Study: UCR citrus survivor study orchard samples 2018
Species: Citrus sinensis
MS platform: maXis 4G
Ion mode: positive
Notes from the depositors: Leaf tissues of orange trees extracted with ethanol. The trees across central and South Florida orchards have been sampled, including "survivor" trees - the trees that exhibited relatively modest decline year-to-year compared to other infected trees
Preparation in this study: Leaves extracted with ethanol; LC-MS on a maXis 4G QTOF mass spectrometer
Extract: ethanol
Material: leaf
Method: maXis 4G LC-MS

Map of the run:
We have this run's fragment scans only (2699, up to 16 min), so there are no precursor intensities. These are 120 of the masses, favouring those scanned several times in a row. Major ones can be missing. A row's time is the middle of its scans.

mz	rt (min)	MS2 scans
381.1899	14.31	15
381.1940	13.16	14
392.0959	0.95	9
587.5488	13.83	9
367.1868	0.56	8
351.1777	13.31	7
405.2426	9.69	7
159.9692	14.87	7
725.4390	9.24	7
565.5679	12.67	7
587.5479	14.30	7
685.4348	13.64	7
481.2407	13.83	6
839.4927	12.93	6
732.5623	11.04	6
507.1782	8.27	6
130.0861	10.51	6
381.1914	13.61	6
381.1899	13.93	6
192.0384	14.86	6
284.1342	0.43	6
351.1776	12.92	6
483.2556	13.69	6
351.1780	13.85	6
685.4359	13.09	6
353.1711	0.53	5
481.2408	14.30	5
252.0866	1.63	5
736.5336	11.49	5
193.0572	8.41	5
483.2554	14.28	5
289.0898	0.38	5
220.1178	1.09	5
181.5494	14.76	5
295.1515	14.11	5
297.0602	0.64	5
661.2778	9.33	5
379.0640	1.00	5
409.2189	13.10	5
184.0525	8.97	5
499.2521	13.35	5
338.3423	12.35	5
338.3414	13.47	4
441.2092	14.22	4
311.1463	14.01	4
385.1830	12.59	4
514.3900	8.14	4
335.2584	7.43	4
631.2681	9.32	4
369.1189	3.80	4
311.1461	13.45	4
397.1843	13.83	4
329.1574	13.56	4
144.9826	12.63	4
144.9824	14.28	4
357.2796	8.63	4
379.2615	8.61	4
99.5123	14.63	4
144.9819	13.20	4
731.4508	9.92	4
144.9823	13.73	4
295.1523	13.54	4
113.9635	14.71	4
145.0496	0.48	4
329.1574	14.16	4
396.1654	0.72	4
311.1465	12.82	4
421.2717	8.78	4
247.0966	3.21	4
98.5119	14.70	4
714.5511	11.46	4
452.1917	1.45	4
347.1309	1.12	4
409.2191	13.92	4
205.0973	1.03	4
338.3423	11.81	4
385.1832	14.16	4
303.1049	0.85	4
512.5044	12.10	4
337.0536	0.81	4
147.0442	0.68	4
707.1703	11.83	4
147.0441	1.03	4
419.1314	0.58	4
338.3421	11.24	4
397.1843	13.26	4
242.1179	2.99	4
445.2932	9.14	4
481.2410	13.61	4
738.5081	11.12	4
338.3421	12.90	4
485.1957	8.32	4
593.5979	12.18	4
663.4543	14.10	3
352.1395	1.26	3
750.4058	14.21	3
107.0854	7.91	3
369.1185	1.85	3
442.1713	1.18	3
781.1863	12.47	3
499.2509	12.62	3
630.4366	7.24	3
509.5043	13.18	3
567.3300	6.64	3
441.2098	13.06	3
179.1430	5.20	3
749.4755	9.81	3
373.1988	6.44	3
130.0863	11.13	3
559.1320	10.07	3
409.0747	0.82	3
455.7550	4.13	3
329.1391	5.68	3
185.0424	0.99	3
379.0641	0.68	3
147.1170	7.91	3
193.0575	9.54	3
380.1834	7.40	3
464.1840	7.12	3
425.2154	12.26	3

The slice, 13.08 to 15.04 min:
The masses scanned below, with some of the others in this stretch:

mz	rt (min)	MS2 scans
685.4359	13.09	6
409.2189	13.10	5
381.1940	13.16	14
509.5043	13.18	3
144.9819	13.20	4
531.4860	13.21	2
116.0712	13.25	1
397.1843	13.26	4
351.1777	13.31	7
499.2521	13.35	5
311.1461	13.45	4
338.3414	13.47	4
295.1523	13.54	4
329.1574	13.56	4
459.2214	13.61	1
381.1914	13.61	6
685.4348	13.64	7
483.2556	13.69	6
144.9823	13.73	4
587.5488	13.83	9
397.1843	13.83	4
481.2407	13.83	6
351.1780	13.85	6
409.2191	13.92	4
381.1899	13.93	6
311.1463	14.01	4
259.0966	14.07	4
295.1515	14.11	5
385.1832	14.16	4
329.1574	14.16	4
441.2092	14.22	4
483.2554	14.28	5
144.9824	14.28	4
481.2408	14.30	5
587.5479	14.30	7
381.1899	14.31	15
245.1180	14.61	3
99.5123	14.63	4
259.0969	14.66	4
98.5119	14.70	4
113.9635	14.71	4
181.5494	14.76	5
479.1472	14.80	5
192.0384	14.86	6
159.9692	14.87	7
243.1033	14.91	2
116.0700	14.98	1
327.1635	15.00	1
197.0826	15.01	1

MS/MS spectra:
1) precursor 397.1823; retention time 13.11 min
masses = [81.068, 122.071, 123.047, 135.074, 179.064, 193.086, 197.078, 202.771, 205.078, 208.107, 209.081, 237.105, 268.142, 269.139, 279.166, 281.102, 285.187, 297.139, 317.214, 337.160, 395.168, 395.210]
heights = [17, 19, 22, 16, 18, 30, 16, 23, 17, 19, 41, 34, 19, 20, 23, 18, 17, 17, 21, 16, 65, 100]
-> Mass differences fit C2H4O2 to 337.160. Small ions: 122.071 C6H8N3+. No formula scored well. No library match.

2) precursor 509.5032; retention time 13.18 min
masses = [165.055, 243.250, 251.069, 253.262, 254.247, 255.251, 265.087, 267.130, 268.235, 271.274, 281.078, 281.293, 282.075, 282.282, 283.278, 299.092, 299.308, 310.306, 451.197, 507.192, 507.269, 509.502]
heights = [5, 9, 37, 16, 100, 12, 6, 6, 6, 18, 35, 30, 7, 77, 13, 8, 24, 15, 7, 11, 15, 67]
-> Tentative composition C32H65N2O2+. This scan alone may not settle the call.

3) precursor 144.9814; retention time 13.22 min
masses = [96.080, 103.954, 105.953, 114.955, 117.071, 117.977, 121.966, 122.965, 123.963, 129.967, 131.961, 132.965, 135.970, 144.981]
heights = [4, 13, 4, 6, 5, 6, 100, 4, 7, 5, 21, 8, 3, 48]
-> Reads as inorganic or metal-containing ion. (p = 0.80)

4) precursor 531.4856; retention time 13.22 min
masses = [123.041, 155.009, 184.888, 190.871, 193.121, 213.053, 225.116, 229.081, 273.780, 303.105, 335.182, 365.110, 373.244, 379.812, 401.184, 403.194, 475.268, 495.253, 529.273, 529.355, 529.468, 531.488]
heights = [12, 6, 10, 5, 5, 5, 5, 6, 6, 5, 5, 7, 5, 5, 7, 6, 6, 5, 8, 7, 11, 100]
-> Tentative composition C32H64N2NaO2+. This ion alone may not settle the call.

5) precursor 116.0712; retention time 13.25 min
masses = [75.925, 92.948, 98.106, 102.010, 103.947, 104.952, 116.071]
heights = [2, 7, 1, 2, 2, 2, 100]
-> Tentative composition C5H10NO2+. This scan alone may not settle the call.

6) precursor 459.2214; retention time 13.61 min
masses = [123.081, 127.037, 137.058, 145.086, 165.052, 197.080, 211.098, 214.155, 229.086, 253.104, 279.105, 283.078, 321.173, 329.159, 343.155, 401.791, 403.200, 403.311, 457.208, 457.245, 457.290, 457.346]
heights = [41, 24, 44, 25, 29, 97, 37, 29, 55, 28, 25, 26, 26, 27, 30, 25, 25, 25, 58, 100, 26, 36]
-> Small ions: 123.081 C8H11O+. No formula scored well. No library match.

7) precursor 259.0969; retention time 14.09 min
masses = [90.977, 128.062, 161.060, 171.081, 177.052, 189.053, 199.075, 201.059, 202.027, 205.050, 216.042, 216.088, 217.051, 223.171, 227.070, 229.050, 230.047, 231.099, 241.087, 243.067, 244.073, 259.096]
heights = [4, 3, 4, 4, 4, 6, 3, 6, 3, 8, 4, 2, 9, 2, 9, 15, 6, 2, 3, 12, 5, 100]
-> C15H15O4+; most likely C15H14O4 as [M+H]+. No structure assigned. (p = 0.86).
Fragment ions:
- 128.062 C10H8+•
- 161.060 C10H9O2+ (loss of C5H6O2)
- 171.081 C12H11O+ (loss of C3H4O3)
- 199.075 C13H11O2+ (loss of C2H4O2)
- 202.027 C11H6O4+•
- 205.050 C11H9O4+ (loss of C4H6)
- 216.042 C12H8O4+•
- 217.051 C12H9O4+ (loss of C3H6)
- 227.070 C14H11O3+ (loss of CH4O)
- 229.050 C13H9O4+ (loss of C2H6)
- 243.067 C14H11O4+ (loss of CH4)
- 259.096 precursor
Ranked candidates for C15H14O4 [M+H]+:
- Xanthoxyletin, COc1c2c(cc3oc(=O)ccc13)OC(C)(C)C=C2, p=0.24
- 5-Methoxyseselin, COc1cc2c(c3oc(=O)ccc13)C=CC(C)(C)O2, p=0.07
- other, p=0.69

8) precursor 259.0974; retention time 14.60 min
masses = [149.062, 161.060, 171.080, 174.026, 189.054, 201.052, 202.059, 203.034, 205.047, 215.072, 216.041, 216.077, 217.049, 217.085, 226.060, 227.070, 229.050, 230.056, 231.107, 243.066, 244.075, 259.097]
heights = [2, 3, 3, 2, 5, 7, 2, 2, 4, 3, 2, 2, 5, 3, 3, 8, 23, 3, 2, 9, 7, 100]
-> C15H15O4+; most likely C15H14O4 as [M+H]+. No structure assigned. (p = 0.88).
Fragment ions:
- 161.060 C10H9O2+ (loss of C5H6O2)
- 171.080 C12H11O+ (loss of C3H4O3)
- 189.054 C11H9O3+ (loss of C4H6O)
- 203.034 C11H7O4+ (loss of C4H8)
- 217.049 C12H9O4+ (loss of C3H6)
- 217.085 C13H13O3+ (loss of C2H2O)
- 227.070 C14H11O3+ (loss of CH4O)
- 229.050 C13H9O4+ (loss of C2H6)
- 243.066 C14H11O4+ (loss of CH4)
- 259.097 precursor
Ranked candidates for C15H14O4 [M+H]+:
- Xanthoxyletin, COc1c2c(cc3oc(=O)ccc13)OC(C)(C)C=C2, p=0.24
- 5-Methoxyseselin, COc1cc2c(c3oc(=O)ccc13)C=CC(C)(C)O2, p=0.07
- other, p=0.69

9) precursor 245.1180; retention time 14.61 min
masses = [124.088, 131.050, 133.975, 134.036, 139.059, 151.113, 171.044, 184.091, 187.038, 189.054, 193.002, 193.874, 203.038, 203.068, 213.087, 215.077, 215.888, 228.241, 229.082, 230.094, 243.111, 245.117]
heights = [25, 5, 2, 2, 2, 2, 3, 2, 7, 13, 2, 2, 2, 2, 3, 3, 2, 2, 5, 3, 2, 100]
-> Composition C15H17O3+; not identified further. (p = 0.96).
Fragment ions:
- 131.050 C9H7O+
- 171.044 C11H7O2+ (loss of C4H10O)
- 189.054 C11H9O3+ (loss of C4H8)
- 230.094 C14H14O3+•
- 245.117 precursor

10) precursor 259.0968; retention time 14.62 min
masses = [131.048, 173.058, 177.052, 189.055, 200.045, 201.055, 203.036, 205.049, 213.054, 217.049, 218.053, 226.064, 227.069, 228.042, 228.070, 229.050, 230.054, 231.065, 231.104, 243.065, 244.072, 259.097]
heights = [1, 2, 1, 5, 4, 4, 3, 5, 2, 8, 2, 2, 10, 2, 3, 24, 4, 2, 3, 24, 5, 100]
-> C15H15O4+; most likely C15H14O4 as [M+H]+. No structure assigned. (p = 0.88).
Fragment ions:
- 131.048 C9H7O+
- 189.055 C11H9O3+ (loss of C4H6O)
- 201.055 C12H9O3+ (loss of C3H6O)
- 205.049 C11H9O4+ (loss of C4H6)
- 213.054 C13H9O3+ (loss of C2H6O)
- 217.049 C12H9O4+ (loss of C3H6)
- 227.069 C14H11O3+ (loss of CH4O)
- 229.050 C13H9O4+ (loss of C2H6)
- 231.065 C13H11O4+ (loss of C2H4)
- 243.065 C14H11O4+ (loss of CH4)
- 259.097 precursor
Ranked candidates for C15H14O4 [M+H]+:
- Xanthoxyletin, COc1c2c(cc3oc(=O)ccc13)OC(C)(C)C=C2, p=0.24
- 5-Methoxyseselin, COc1cc2c(c3oc(=O)ccc13)C=CC(C)(C)O2, p=0.07
- other, p=0.69

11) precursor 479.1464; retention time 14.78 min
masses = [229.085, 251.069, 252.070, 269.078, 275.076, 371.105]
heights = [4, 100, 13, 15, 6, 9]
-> Composition C28H24NaO6+; not identified further. (p = 0.99).
Fragment ions:
- 251.069 C14H12NaO3+
- 269.078 C14H14NaO4+
- 371.105 C25H16NaO2+

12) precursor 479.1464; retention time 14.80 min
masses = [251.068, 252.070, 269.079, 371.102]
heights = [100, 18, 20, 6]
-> Composition C28H24NaO6+; not identified further. (p = 0.99).
Fragment ions:
- 251.068 C14H12NaO3+
- 269.079 C14H14NaO4+

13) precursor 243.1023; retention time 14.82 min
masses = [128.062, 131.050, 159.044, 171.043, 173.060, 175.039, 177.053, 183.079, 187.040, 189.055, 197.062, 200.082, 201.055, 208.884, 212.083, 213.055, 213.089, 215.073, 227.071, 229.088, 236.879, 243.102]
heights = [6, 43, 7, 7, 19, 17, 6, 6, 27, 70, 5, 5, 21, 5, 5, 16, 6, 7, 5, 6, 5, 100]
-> Composition C15H15O3+; not identified further. (p = 1.00).
Fragment ions:
- 131.050 C9H7O+
- 159.044 C10H7O2+ (loss of C5H8O)
- 171.043 C11H7O2+ (loss of C4H8O)
- 173.060 C11H9O2+ (loss of C4H6O)
- 175.039 C10H7O3+ (loss of C5H8)
- 187.040 C11H7O3+ (loss of C4H8)
- 189.055 C11H9O3+ (loss of C4H6)
- 201.055 C12H9O3+ (loss of C3H6)
- 213.055 C13H9O3+ (loss of C2H6)
- 227.071 C14H11O3+ (loss of CH4)
- 243.102 precursor

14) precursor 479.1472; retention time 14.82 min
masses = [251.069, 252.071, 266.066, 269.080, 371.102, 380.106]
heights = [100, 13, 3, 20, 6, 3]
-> Composition C28H24NaO6+; not identified further. (p = 0.99).
Fragment ions:
- 251.069 C14H12NaO3+

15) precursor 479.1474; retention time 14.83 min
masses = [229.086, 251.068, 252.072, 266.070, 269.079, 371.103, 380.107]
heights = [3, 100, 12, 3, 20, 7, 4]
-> Composition C28H24NaO6+; not identified further. (p = 0.99). Likely class: Coumarins and derivatives.
Fragment ions:
- 251.068 C14H12NaO3+
- 269.079 C14H14NaO4+
- 371.103 C25H16NaO2+

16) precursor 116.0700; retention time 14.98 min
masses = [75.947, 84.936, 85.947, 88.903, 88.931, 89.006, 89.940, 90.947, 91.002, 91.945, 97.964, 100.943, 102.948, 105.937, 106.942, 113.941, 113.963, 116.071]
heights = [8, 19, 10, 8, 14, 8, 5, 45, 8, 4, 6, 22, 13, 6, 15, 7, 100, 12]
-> Tentative composition C5H10NO2+. Some main peaks are unassigned, so the spectrum may be mixed.

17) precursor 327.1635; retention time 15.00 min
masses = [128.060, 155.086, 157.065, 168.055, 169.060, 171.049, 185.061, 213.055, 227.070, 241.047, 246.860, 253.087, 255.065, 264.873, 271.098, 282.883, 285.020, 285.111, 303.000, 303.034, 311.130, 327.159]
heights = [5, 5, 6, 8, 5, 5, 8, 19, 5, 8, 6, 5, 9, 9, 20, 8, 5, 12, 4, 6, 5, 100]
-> Small ions: 168.055 C10H6N3+, 155.086 C12H11+. No formula scored well. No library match.

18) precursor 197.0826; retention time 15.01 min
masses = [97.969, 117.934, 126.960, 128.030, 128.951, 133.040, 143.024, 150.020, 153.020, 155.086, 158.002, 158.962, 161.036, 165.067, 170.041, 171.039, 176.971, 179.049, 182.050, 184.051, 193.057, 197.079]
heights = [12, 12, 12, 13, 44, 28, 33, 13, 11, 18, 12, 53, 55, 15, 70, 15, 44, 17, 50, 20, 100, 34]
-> Small ions: 155.086 C12H11+. No formula scored well. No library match.

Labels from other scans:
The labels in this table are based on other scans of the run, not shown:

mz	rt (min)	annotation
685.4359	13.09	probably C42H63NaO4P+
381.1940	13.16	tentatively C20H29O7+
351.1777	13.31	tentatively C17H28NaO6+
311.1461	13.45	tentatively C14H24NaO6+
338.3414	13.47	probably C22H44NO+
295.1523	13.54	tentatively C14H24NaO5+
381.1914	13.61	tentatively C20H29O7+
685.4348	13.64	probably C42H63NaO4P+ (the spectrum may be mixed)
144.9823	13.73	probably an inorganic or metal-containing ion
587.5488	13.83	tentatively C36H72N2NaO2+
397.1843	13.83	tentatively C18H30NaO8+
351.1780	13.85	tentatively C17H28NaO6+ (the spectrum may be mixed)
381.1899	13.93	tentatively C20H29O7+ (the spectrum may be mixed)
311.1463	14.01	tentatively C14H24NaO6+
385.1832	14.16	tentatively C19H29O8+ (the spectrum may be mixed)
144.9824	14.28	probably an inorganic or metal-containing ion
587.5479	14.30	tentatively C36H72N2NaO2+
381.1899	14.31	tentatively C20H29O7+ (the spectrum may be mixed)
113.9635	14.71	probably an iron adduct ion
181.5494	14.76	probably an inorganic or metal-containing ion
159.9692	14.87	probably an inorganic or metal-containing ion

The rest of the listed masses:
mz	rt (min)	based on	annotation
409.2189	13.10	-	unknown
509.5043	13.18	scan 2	tentatively C32H65N2O2+
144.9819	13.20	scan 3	probably an inorganic or metal-containing ion
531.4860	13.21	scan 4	tentatively C32H64N2NaO2+
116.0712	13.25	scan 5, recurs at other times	tentatively C5H10NO2+ (perhaps background, or a peak's tail)
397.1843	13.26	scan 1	unknown
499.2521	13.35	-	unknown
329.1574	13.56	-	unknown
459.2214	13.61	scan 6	unknown
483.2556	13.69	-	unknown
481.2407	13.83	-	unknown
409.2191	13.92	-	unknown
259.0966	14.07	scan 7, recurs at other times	probably C15H14O4 [M+H]+ (perhaps background, or a peak's tail)
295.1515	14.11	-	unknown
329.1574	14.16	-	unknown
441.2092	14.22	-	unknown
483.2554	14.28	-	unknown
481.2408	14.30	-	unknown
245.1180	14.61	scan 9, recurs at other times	C15H17O3+ (perhaps background, or a peak's tail)
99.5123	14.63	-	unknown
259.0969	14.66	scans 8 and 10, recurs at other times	probably C15H14O4 [M+H]+ (perhaps background, or a peak's tail)
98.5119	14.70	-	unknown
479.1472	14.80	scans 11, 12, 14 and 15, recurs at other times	C28H24NaO6+ (perhaps background, or a peak's tail)
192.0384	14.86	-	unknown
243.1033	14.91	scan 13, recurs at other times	C15H15O3+ (perhaps background, or a peak's tail)
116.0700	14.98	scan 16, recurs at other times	tentatively C5H10NO2+ (the spectrum may be mixed) (perhaps background, or a peak's tail)
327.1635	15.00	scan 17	unknown
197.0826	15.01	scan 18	unknown